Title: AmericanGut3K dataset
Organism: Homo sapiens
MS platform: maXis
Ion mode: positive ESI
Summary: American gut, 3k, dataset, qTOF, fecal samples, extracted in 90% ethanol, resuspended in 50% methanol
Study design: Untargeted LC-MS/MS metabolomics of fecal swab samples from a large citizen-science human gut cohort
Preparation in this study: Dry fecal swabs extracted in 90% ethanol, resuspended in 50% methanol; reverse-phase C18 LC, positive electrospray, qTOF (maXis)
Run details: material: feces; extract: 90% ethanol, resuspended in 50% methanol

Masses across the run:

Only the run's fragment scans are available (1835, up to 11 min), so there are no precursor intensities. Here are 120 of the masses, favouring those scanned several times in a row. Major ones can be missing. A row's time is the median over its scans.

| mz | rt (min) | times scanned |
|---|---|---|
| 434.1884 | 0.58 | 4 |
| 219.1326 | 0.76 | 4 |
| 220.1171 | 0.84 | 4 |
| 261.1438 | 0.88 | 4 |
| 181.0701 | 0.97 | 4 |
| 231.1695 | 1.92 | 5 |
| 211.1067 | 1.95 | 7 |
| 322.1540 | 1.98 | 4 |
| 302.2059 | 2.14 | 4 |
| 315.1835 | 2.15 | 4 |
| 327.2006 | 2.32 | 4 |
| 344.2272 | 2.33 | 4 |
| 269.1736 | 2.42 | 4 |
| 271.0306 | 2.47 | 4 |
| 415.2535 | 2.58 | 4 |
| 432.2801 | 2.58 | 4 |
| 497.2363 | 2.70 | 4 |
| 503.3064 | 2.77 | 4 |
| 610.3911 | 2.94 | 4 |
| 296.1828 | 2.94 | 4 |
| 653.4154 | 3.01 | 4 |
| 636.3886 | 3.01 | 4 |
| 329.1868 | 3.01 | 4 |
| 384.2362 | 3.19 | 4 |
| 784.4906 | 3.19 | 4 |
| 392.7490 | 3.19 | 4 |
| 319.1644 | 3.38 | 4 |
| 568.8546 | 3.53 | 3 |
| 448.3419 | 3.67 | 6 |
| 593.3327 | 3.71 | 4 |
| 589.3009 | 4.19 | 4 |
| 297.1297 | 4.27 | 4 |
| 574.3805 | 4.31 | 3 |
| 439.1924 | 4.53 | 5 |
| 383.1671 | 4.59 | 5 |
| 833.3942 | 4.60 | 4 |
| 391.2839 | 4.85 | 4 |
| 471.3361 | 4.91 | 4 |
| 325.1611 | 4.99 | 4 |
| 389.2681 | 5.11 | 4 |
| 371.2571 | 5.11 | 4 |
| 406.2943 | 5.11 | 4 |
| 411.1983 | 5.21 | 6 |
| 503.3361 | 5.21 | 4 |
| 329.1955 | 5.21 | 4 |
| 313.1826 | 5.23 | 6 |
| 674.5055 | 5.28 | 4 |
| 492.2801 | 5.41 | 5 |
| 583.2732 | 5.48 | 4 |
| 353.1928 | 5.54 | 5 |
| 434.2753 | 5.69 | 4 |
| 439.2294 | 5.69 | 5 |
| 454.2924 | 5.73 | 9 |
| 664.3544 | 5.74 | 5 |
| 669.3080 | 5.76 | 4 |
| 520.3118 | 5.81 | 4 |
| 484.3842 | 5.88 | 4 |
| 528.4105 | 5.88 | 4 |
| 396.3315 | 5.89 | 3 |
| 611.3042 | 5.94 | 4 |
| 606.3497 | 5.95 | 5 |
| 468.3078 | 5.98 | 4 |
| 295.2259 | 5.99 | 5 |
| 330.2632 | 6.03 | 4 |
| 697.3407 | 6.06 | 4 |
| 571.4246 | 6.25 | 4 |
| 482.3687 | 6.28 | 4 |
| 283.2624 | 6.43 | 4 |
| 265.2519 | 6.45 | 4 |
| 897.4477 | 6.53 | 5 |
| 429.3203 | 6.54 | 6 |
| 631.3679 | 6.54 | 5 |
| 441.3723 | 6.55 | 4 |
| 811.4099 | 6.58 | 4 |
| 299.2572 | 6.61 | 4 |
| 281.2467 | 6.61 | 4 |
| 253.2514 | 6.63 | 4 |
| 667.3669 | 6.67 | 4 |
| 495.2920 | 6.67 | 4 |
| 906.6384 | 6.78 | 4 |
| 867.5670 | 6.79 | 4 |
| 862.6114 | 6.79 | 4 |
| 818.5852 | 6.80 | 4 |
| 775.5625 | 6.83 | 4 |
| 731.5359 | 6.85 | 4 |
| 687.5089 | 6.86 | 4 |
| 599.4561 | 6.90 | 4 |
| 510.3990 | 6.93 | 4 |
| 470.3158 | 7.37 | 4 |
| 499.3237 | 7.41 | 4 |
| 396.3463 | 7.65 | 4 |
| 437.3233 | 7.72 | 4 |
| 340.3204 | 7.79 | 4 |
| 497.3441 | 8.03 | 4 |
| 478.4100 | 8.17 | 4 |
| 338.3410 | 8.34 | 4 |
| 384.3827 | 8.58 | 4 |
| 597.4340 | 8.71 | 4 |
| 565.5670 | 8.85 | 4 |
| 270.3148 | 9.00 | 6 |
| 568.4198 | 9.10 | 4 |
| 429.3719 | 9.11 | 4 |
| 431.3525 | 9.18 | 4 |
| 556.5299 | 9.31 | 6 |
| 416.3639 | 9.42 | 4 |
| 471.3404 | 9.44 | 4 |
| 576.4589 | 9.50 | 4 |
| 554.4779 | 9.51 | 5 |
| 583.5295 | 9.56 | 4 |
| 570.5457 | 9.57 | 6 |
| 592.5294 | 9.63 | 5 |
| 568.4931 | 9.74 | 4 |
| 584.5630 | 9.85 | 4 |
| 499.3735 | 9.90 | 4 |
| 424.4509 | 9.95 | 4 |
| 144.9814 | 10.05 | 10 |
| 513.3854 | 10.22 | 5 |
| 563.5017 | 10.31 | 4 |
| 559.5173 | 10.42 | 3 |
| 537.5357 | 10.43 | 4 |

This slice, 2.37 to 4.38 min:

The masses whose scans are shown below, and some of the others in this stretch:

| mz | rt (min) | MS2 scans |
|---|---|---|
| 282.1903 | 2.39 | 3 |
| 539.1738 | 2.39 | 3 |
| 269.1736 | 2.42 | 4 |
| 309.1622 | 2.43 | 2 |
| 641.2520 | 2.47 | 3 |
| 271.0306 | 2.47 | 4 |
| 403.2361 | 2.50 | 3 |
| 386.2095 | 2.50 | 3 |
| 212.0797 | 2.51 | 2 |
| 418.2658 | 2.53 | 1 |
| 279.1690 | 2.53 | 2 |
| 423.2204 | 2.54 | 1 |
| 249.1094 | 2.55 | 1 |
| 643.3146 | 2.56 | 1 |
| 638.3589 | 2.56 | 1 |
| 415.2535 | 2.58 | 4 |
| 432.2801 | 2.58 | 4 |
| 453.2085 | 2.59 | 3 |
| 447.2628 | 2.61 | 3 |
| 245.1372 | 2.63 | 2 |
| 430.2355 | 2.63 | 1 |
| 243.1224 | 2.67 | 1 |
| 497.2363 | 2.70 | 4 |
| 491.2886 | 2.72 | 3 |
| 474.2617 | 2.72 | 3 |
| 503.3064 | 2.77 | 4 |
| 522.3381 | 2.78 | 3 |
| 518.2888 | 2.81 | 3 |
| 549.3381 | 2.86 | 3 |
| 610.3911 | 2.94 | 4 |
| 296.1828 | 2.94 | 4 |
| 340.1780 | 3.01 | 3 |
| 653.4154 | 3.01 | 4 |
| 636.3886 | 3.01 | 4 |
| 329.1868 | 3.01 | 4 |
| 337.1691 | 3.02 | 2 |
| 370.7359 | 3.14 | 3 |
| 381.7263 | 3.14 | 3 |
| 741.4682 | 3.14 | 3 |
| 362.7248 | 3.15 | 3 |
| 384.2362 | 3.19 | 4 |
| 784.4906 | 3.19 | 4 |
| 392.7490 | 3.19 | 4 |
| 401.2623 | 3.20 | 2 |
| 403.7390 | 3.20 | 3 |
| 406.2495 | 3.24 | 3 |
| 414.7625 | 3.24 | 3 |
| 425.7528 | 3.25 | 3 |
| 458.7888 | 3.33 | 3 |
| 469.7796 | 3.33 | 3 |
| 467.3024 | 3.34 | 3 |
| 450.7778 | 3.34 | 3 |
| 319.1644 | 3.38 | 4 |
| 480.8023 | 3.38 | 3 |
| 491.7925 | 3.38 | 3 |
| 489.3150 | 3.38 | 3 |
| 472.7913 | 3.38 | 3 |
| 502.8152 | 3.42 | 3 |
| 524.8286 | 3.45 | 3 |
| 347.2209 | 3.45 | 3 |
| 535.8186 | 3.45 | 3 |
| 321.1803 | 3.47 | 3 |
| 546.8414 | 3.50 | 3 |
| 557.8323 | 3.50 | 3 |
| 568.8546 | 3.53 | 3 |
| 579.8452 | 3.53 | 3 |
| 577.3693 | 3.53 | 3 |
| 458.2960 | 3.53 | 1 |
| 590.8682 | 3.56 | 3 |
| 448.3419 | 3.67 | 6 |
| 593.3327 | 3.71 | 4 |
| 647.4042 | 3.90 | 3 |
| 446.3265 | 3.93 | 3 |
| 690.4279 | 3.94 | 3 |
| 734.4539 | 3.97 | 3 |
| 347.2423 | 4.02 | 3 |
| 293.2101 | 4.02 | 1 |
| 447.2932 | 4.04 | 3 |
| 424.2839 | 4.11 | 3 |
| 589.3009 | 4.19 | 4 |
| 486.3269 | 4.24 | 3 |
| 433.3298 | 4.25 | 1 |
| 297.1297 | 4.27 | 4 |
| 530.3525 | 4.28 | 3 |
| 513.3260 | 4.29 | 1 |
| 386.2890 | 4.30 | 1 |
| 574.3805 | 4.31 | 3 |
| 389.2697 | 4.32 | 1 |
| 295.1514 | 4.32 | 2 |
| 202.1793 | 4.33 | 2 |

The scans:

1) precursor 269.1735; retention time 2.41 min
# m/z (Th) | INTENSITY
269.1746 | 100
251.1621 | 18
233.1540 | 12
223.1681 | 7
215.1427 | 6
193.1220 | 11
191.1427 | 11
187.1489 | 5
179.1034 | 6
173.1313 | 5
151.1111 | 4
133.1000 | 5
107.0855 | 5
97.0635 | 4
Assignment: Ion formula C15H25O4+; adduct and structure open.
Assigned peaks:
- 107.0855 C8H11+ loss of C7H14O4
- 133.1000 C10H13+ loss of C5H12O4
- 151.1111 C10H15O+ loss of C5H10O3
- 173.1313 C13H17+
- 187.1489 C14H19+
- 191.1427 C13H19O+ loss of C2H6O3
- 193.1220 C12H17O2+ loss of C3H8O2
- 215.1427 C15H19O+ loss of 3 H2O
- 223.1681 C14H23O2+ loss of CH2O2
- 233.1540 C15H21O2+ loss of 2 H2O
- 251.1621 C15H23O3+ loss of H2O
- 269.1746 precursor

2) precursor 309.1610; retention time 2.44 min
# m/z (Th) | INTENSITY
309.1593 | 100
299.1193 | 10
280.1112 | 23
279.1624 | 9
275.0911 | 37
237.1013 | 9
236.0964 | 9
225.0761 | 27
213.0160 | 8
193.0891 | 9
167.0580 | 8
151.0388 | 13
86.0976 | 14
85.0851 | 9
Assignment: No confident match or formula.

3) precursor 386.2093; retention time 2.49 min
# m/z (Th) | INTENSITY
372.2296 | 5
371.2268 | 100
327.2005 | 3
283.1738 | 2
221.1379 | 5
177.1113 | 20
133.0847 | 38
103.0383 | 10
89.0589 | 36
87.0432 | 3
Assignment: Reads as magnesium adduct ion (MgC13H34N2O9+). This scan alone may not settle the call.

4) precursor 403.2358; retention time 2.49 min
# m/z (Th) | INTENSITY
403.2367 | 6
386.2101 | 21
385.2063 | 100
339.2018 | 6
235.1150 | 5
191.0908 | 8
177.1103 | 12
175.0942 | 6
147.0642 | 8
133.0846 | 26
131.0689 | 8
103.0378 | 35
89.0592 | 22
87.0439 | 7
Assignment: Reads as magnesium adduct ion (MgC14H36N4O6Na+).

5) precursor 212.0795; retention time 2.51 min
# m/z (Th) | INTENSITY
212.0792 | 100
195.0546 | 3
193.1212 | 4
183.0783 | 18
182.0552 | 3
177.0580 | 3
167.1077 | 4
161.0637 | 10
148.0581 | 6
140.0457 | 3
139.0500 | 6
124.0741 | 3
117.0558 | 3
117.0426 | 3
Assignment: No annotation.

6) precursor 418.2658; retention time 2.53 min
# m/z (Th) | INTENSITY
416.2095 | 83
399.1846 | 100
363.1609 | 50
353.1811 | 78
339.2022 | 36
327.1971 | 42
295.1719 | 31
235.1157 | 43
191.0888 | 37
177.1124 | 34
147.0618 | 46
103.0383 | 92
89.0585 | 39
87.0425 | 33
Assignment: Fragments with one fitting formula: 103.0383 C4H7O3+, 89.0585 C4H9O2+. Possible markers: 89.0585 (polyethylene glycol unit).

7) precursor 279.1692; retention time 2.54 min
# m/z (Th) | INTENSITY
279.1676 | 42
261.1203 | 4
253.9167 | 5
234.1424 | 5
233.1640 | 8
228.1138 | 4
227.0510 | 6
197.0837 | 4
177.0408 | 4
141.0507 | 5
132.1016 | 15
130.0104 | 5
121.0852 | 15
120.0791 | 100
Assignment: Ion formula C15H23N2O3+; adduct and structure open. This scan alone may not settle the call.

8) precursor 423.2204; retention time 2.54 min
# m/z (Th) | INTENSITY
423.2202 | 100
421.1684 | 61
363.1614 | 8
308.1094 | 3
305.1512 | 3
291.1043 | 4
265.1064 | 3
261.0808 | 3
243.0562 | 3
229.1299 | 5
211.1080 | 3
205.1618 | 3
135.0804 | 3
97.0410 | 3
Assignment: Best ion formula, uncertain: C26H32ClN2O+. This scan alone may not settle the call.

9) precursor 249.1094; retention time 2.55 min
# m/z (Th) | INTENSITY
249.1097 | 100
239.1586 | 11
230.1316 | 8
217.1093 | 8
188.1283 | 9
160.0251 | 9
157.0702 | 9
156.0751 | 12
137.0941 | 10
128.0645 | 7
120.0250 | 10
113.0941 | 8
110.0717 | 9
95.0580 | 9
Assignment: Best ion formula, uncertain: C12H18NaO4+.

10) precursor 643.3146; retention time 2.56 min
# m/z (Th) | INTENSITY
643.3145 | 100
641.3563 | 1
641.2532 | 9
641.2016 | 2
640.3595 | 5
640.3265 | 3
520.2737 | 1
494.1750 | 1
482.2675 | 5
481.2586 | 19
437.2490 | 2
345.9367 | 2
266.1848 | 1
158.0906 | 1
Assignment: Best ion formula, uncertain: C26H52NaO16+. This scan alone may not settle the call.

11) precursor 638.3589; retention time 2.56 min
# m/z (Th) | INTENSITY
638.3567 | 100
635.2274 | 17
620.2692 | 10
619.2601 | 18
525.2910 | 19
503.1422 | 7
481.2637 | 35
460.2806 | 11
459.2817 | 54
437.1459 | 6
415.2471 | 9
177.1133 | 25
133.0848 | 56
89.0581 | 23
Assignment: Best ion formula, uncertain: C26H56NO16+. This scan alone may not settle the call.

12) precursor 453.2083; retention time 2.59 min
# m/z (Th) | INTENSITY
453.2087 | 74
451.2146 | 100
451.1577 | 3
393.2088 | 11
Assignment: Best ion formula, uncertain: C18H38KO10+. Another ion of the same compound would help confirm this.

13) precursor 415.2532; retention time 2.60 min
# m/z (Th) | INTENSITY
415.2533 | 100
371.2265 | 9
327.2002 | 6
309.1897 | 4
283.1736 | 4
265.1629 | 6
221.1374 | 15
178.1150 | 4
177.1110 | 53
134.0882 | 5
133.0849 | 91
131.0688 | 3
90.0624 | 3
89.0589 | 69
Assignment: [M+H]+, C18H38O10, OCCOCCOCCOCCOCCOCCOCCOCCOCCO, Nonaethylene glycol [level 2].
Assigned peaks:
- 89.0589 C4H9O2+ from *CCOCCO
- 133.0849 C6H13O3+ from *CCOCCOCCO
- 177.1110 C8H17O4+ from *CCOCCOCCOCCO
- 221.1374 C10H21O5+ from *CCOCCOCCOCCOCCO
- 265.1629 C12H25O6+ from *CCOCCOCCOCCOCCOCCO
- 283.1736 C12H27O7+ from *OCCOCCOCCOCCOCCOCCO
- 309.1897 C14H29O7+ from *CCOCCOCCOCCOCCOCCOCCO
- 327.2002 C14H31O8+ from *OCCOCCOCCOCCOCCOCCOCCO
- 371.2265 C16H35O9+ loss of C2H4O
- 415.2533 precursor

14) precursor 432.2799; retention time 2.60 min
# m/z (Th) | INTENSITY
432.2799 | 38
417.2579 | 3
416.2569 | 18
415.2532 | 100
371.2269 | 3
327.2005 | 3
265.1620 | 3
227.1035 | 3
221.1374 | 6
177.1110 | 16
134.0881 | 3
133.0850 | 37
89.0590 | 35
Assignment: Appears at about the same time as scan 13, and the two masses fit one molecule, C18H38O10, as [M+H]+ there and [M+NH4]+ here. [M+NH4]+ of C18H38O10, probably Nonaethylene glycol, OCCOCCOCCOCCOCCOCCOCCOCCOCCO.
Assigned peaks:
- 89.0590 C4H9O2+ from *CCOCCO
- 133.0850 C6H13O3+ from *CCOCCOCCO
- 177.1110 C8H17O4+ from *CCOCCOCCOCCO
- 221.1374 C10H21O5+ from *CCOCCOCCOCCOCCO
- 415.2532 C18H39O10+ loss of NH3
- 432.2799 precursor
Candidates for C18H38O10 [M+NH4]+, with the chance of each:
- Nonaethylene glycol, OCCOCCOCCOCCOCCOCCOCCOCCOCCO 87%
- other 13%

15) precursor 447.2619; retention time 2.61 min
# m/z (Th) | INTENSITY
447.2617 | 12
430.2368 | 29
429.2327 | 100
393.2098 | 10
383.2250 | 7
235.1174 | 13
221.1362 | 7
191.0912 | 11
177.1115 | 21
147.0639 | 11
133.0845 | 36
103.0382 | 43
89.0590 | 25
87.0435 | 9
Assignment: Fragments with one fitting formula: 103.0382 C4H7O3+, 89.0590 C4H9O2+, 87.0435 C4H7O2+. Possible markers: 89.0590 (polyethylene glycol unit).

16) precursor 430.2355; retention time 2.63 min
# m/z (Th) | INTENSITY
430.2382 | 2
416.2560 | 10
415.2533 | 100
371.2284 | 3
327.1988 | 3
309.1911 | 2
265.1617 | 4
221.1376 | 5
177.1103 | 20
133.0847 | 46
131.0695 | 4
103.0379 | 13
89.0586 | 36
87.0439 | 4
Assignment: Fragments with one fitting formula: 103.0379 C4H7O3+, 89.0586 C4H9O2+. Possible markers: 89.0586 (polyethylene glycol unit).

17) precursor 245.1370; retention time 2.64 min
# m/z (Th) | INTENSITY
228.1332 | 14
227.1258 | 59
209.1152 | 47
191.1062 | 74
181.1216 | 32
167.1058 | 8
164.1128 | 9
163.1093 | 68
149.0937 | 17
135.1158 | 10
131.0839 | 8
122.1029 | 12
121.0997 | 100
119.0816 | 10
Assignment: Best ion formula, uncertain: C12H21O5+. This scan alone may not settle the call.

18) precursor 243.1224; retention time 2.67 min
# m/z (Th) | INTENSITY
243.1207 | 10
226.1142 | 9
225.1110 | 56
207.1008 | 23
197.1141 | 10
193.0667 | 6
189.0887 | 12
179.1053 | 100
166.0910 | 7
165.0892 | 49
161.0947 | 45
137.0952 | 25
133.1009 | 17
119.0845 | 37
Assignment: Likely formula C12H18O5 ([M+H]+, ion C12H19O5+).
Assigned peaks:
- 119.0845 C9H11+ loss of C3H8O5
- 133.1009 C10H13+ loss of C2H6O5
- 137.0952 C9H13O+ loss of C3H6O4
- 161.0947 C11H13O+
- 179.1053 C11H15O2+ loss of CH2O2 + H2O
- 207.1008 C12H15O3+ loss of 2 H2O
- 225.1110 C12H17O4+ loss of H2O
- 243.1207 precursor
Candidates for C12H18O5 [M+H]+, with the chance of each:
- O=C(O)CCC12CCCCC1(O)OC(=O)CC2 10%
- O=C(O)CCC1(CCC(=O)O)CCCCC1=O 9%
- O=C(O)CCCCC1C(=O)CCC1CC(=O)O (in silico) 7%
- CC1CCC(CC(=O)O)C(CCC(=O)O)C1=O 5%
- 3-[3-(2-carboxyethyl)-2-oxocyclohexyl]propanoic acid, O=C(O)CCC1CCCC(CCC(=O)O)C1=O 4%
- other 65%

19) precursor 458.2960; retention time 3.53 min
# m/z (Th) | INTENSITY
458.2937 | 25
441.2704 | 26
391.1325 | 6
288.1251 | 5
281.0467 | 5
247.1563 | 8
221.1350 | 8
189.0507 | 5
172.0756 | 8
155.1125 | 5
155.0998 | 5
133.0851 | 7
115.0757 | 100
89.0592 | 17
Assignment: Formula candidates: C20H44NO10+ 0.54. The first would be C20H40O10 as [M+NH4]+. Assuming C20H44NO10+: fragments: 441.2704 C20H41O10+, 172.0756 C11H10NO+, 133.0851 C6H13O3+, 115.0757 C6H11O2+, 89.0592 C4H9O2+. Losses from the precursor: NH3 to 441.2704.

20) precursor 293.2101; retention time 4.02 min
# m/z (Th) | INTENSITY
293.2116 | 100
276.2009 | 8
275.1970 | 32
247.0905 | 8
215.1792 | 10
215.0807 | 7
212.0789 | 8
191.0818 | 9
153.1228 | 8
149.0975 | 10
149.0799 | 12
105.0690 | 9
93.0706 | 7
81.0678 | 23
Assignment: Ion formula C18H29O3+; adduct and structure open. This scan alone may not settle the call.

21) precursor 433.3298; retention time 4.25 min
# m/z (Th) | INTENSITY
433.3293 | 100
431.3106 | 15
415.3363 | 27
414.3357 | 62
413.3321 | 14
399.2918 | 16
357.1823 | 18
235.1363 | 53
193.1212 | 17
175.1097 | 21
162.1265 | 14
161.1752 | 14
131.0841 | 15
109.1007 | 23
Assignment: Best ion formula, uncertain: C27H45O4+. This scan alone may not settle the call. Much of the strong signal is not assigned to this ion.

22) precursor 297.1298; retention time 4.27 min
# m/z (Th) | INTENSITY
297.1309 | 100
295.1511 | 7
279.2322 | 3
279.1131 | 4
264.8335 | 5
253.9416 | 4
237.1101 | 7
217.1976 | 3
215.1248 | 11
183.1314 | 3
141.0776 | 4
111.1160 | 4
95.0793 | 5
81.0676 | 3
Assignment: Fragments with one fitting formula: 111.1160 C8H15+.

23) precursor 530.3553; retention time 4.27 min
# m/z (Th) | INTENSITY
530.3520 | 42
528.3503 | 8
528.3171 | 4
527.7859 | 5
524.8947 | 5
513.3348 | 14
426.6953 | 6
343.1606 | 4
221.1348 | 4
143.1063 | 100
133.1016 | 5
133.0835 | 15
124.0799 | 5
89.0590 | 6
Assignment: [M+NH4]+ of C24H48O11; best candidate, uncertain: CCCCCC(=O)OCCOCCOCCOCCOCCOCCOCCOCCOCCO. This scan alone may not settle the call.
Assigned peaks:
- 89.0590 C4H9O2+
- 133.1016 C10H13+
- 143.1063 C8H15O2+
- 343.1606 C13H27O10+ loss of C11H25NO
- 530.3520 precursor
Candidates for C24H48O11 [M+NH4]+, with the chance of each:
- CCCCCC(=O)OCCOCCOCCOCCOCCOCCOCCOCCOCCO 67%
- other 33%

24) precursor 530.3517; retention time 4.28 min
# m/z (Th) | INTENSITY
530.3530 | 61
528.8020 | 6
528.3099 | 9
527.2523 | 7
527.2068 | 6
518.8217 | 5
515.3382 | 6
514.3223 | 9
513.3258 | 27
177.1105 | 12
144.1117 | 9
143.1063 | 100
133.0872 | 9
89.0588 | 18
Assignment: Likely formula C24H48O11 ([M+NH4]+, ion C24H52NO11+). Class: Fatty Acyls. This scan alone may not settle the call.
Assigned peaks:
- 89.0588 C4H9O2+
- 143.1063 C8H15O2+
- 513.3258 C24H49O11+ loss of NH3
- 514.3223 C23H48NO11+ loss of CH4
- 530.3530 precursor
Candidates for C24H48O11 [M+NH4]+, with the chance of each:
- CCCCCC(=O)OCCOCCOCCOCCOCCOCCOCCOCCOCCO 39%
- CCC(C)CC(=O)OCCOCCOCCOCCOCCOCCOCCOCCOCCO (in silico) 6%
- other 55%

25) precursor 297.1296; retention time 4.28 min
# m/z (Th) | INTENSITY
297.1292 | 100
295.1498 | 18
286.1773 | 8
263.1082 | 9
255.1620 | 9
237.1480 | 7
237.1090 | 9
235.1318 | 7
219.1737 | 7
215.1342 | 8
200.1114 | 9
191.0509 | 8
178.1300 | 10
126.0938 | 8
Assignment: Best ion formula, uncertain: C13H22NaO6+. This scan alone may not settle the call.

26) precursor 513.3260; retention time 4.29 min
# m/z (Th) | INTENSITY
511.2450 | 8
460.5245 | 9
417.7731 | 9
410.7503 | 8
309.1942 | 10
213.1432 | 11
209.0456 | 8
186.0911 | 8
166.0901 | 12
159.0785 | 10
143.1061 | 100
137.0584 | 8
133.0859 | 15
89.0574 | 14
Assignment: Elutes with scan 23, and together they fit one molecule, C24H48O11, as [M+NH4]+ there and [M+H]+ here. So this ion is probably C24H49O11+.
Assigned peaks:
- 133.0859 C6H13O3+
- 137.0584 C8H9O2+
- 143.1061 C8H15O2+

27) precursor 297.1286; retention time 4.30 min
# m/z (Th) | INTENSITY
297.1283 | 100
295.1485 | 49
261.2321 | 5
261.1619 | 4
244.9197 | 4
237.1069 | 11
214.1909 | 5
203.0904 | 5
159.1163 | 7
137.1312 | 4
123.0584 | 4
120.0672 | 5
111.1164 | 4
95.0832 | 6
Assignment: Best ion formula, uncertain: C13H22NaO6+. This scan alone may not settle the call.

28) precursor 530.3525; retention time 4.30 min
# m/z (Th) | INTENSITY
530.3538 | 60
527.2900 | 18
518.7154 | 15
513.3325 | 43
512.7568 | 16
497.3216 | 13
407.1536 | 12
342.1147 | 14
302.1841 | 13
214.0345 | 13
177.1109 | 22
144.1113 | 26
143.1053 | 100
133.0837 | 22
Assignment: Ion formula C24H52NO11+; adduct and structure open. This scan alone may not settle the call.

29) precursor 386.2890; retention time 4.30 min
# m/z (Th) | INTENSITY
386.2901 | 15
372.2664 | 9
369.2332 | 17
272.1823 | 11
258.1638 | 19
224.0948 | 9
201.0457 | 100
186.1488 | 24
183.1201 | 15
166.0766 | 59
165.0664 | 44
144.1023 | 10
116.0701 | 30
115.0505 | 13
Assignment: Best ion formula, uncertain: C21H40NO5+. This scan alone may not settle the call. Much of the strong signal is not assigned to this ion.

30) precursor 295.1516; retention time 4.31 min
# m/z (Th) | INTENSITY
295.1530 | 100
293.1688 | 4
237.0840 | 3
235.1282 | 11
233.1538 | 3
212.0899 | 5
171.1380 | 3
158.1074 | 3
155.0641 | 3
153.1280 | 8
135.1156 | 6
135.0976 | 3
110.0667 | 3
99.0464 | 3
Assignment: Best ion formula, uncertain: C14H24NaO5+.

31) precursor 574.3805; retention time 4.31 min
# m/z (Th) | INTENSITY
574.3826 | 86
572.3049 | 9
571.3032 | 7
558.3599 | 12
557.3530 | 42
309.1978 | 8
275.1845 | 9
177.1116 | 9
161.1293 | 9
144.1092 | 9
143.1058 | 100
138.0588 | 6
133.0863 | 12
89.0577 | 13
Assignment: Best ion formula, uncertain: C26H56NO12+.
Assigned peaks:
- 133.0863 C6H13O3+
- 143.1058 C8H15O2+
- 177.1116 C8H17O4+
- 275.1845 C14H27O5+
- 557.3530 C26H53O12+ loss of NH3
- 574.3826 precursor

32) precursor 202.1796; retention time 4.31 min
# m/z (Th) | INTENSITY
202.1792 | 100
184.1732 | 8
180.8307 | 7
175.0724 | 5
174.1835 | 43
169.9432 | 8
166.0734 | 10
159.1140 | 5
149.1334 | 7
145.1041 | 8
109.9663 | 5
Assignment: Ion formula C11H24NO2+; adduct and structure open. This scan alone may not settle the call.

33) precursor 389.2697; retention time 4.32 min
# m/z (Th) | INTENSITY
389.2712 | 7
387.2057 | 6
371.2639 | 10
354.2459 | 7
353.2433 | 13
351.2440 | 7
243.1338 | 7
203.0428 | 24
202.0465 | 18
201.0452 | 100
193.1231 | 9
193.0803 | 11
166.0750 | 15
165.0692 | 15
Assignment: Ion formula C24H37O4+; adduct and structure open. This scan alone may not settle the call. Much of the strong signal is not assigned to this ion.

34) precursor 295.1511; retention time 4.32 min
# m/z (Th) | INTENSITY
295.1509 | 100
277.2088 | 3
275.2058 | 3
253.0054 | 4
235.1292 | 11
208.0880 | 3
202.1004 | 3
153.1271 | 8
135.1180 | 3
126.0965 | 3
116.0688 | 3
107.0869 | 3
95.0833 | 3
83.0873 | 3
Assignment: Best ion formula, uncertain: C14H24NaO5+.

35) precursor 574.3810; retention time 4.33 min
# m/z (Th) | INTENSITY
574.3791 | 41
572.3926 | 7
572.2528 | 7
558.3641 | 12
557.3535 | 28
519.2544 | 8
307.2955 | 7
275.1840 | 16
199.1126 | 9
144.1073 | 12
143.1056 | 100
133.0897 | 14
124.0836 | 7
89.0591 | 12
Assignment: Best ion formula, uncertain: C26H56NO12+.
Assigned peaks:
- 89.0591 C4H9O2+
- 143.1056 C8H15O2+
- 199.1126 C14H15O+
- 275.1840 C14H27O5+
- 557.3535 C26H53O12+ loss of NH3
- 574.3791 precursor

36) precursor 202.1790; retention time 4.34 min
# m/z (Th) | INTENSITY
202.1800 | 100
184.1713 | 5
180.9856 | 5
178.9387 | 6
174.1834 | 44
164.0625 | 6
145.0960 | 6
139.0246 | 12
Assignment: Best ion formula, uncertain: C11H24NO2+. This scan alone may not settle the call.

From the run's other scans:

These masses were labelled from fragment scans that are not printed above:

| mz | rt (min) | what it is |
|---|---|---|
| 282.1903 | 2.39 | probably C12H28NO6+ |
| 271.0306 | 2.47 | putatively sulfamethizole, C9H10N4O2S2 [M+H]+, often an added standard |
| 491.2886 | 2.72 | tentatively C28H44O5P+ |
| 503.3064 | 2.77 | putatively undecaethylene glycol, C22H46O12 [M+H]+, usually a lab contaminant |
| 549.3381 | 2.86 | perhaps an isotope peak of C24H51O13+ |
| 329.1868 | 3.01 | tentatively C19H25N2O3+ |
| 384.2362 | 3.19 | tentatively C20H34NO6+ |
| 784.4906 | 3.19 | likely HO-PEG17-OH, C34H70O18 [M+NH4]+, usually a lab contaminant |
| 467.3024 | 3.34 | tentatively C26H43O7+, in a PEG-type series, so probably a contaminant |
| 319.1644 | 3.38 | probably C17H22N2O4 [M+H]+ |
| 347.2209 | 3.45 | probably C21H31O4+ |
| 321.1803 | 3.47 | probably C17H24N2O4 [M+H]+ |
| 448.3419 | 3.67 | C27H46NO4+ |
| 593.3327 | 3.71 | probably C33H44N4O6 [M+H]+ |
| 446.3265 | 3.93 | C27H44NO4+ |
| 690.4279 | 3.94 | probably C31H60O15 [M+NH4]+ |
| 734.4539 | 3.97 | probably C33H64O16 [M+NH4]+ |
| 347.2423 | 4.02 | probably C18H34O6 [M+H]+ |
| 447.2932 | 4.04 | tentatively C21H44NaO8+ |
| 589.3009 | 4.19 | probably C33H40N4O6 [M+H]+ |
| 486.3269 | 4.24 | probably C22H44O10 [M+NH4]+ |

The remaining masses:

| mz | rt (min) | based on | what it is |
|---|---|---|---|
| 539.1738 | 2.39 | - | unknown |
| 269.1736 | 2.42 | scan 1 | C15H25O4+ |
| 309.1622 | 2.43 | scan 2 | unknown |
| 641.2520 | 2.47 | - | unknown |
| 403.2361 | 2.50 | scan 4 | probably a magnesium adduct ion |
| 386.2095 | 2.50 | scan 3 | probably a magnesium adduct ion, in a PEG-type series, so probably a contaminant |
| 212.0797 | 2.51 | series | likely an ethoxylated polymer, one of a series 44.026 Da apart in neutral mass |
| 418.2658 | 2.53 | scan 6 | unknown |
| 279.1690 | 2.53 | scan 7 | probably C15H23N2O3+ |
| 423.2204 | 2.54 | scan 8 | tentatively C26H32ClN2O+ |
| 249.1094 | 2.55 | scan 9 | tentatively C12H18NaO4+ |
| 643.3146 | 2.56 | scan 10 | tentatively C26H52NaO16+ |
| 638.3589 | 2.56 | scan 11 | tentatively C26H56NO16+ |
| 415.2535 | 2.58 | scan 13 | putatively Nonaethylene glycol, C18H38O10 [M+H]+, usually a lab contaminant |
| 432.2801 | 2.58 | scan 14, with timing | probably [M+NH4]+ of the molecule that gives 415.2535 (putatively Nonaethylene glycol), usually a lab contaminant |
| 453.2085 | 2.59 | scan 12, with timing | probably [M+K]+ of the molecule that gives 415.2535 (putatively Nonaethylene glycol), usually a lab contaminant |
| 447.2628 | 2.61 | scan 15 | unknown |
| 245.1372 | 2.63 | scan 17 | tentatively C12H21O5+ |
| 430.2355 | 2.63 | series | likely an ethoxylated polymer, one of a series 44.026 Da apart in neutral mass |
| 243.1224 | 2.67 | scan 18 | probably C12H18O5 [M+H]+ |
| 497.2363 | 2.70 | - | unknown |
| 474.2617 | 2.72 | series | likely an ethoxylated polymer, one of a series 44.026 Da apart in neutral mass |
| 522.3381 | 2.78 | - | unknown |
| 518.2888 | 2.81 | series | likely an ethoxylated polymer, one of a series 44.026 Da apart in neutral mass |
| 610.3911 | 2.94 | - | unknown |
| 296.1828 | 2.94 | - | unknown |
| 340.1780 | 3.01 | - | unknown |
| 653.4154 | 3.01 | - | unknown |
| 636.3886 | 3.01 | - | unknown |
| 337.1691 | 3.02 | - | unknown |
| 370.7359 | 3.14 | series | likely an ethoxylated polymer, one of a series 44.026 Da apart in neutral mass |
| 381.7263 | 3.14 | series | likely an ethoxylated polymer, one of a series 44.026 Da apart in neutral mass |
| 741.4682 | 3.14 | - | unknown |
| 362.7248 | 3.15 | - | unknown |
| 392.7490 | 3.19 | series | likely an ethoxylated polymer, one of a series 44.026 Da apart in neutral mass |
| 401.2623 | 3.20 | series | likely an ethoxylated polymer, one of a series 44.026 Da apart in neutral mass |
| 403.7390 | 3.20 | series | likely an ethoxylated polymer, one of a series 44.026 Da apart in neutral mass |
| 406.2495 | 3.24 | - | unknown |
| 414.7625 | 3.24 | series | likely an ethoxylated polymer, one of a series 44.026 Da apart in neutral mass |
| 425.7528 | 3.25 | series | likely an ethoxylated polymer, one of a series 44.026 Da apart in neutral mass |
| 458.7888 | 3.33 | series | likely an ethoxylated polymer, one of a series 44.026 Da apart in neutral mass |
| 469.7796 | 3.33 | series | likely an ethoxylated polymer, one of a series 44.026 Da apart in neutral mass |
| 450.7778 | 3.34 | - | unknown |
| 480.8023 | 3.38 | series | likely an ethoxylated polymer, one of a series 44.026 Da apart in neutral mass |
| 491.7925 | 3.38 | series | likely an ethoxylated polymer, one of a series 44.026 Da apart in neutral mass |
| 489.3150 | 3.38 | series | likely an ethoxylated polymer, one of a series 44.026 Da apart in neutral mass |
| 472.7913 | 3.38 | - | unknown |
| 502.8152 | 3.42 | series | likely an ethoxylated polymer, one of a series 44.026 Da apart in neutral mass |
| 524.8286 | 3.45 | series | likely an ethoxylated polymer, one of a series 44.026 Da apart in neutral mass |
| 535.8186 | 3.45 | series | likely an ethoxylated polymer, one of a series 44.026 Da apart in neutral mass |
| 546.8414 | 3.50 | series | likely an ethoxylated polymer, one of a series 44.026 Da apart in neutral mass |
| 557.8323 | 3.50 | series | likely an ethoxylated polymer, one of a series 44.026 Da apart in neutral mass |
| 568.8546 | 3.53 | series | likely an ethoxylated polymer, one of a series 44.026 Da apart in neutral mass |
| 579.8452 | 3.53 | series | likely an ethoxylated polymer, one of a series 44.026 Da apart in neutral mass |
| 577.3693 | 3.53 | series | likely an ethoxylated polymer, one of a series 44.026 Da apart in neutral mass |
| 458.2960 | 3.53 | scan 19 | unknown |
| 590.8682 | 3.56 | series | likely an ethoxylated polymer, one of a series 44.026 Da apart in neutral mass |
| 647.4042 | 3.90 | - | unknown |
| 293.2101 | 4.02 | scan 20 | probably C18H29O3+ |
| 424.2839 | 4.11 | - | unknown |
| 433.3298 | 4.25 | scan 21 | tentatively C27H45O4+ (the spectrum may be mixed) |
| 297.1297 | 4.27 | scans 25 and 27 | tentatively C13H22NaO6+ |
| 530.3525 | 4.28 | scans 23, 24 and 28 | tentatively CCCCCC(=O)OCCOCCOCCOCCOCCOCCOCCOCCOCCO, C24H48O11 [M+NH4]+, usually a lab contaminant |
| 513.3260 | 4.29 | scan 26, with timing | probably [M+H]+ of the molecule that gives 530.3525 (tentatively CCCCCC(=O)OCCOCCOCCOCCOCCOCCOCCOCCOCCO), usually a lab contaminant |
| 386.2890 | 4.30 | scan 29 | tentatively C21H40NO5+ (the spectrum may be mixed) |
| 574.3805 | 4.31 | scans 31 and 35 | tentatively C26H56NO12+ |
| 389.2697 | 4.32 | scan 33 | probably C24H37O4+ (the spectrum may be mixed) |
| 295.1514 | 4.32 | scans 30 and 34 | tentatively C14H24NaO5+ |
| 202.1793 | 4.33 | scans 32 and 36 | probably C11H24NO2+ |

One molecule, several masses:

- At 2.58 min, 3 masses probably come from one molecule, putatively Nonaethylene glycol (C18H38O10), usually a lab contaminant: 415.2535 [M+H]+, 432.2801 [M+NH4]+ and 453.2085 [M+K]+.
- At 4.28 min, 2 masses probably come from one molecule, tentatively CCCCCC(=O)OCCOCCOCCOCCOCCOCCOCCOCCOCCO (C24H48O11), usually a lab contaminant: 530.3525 [M+NH4]+ and 513.3260 [M+H]+.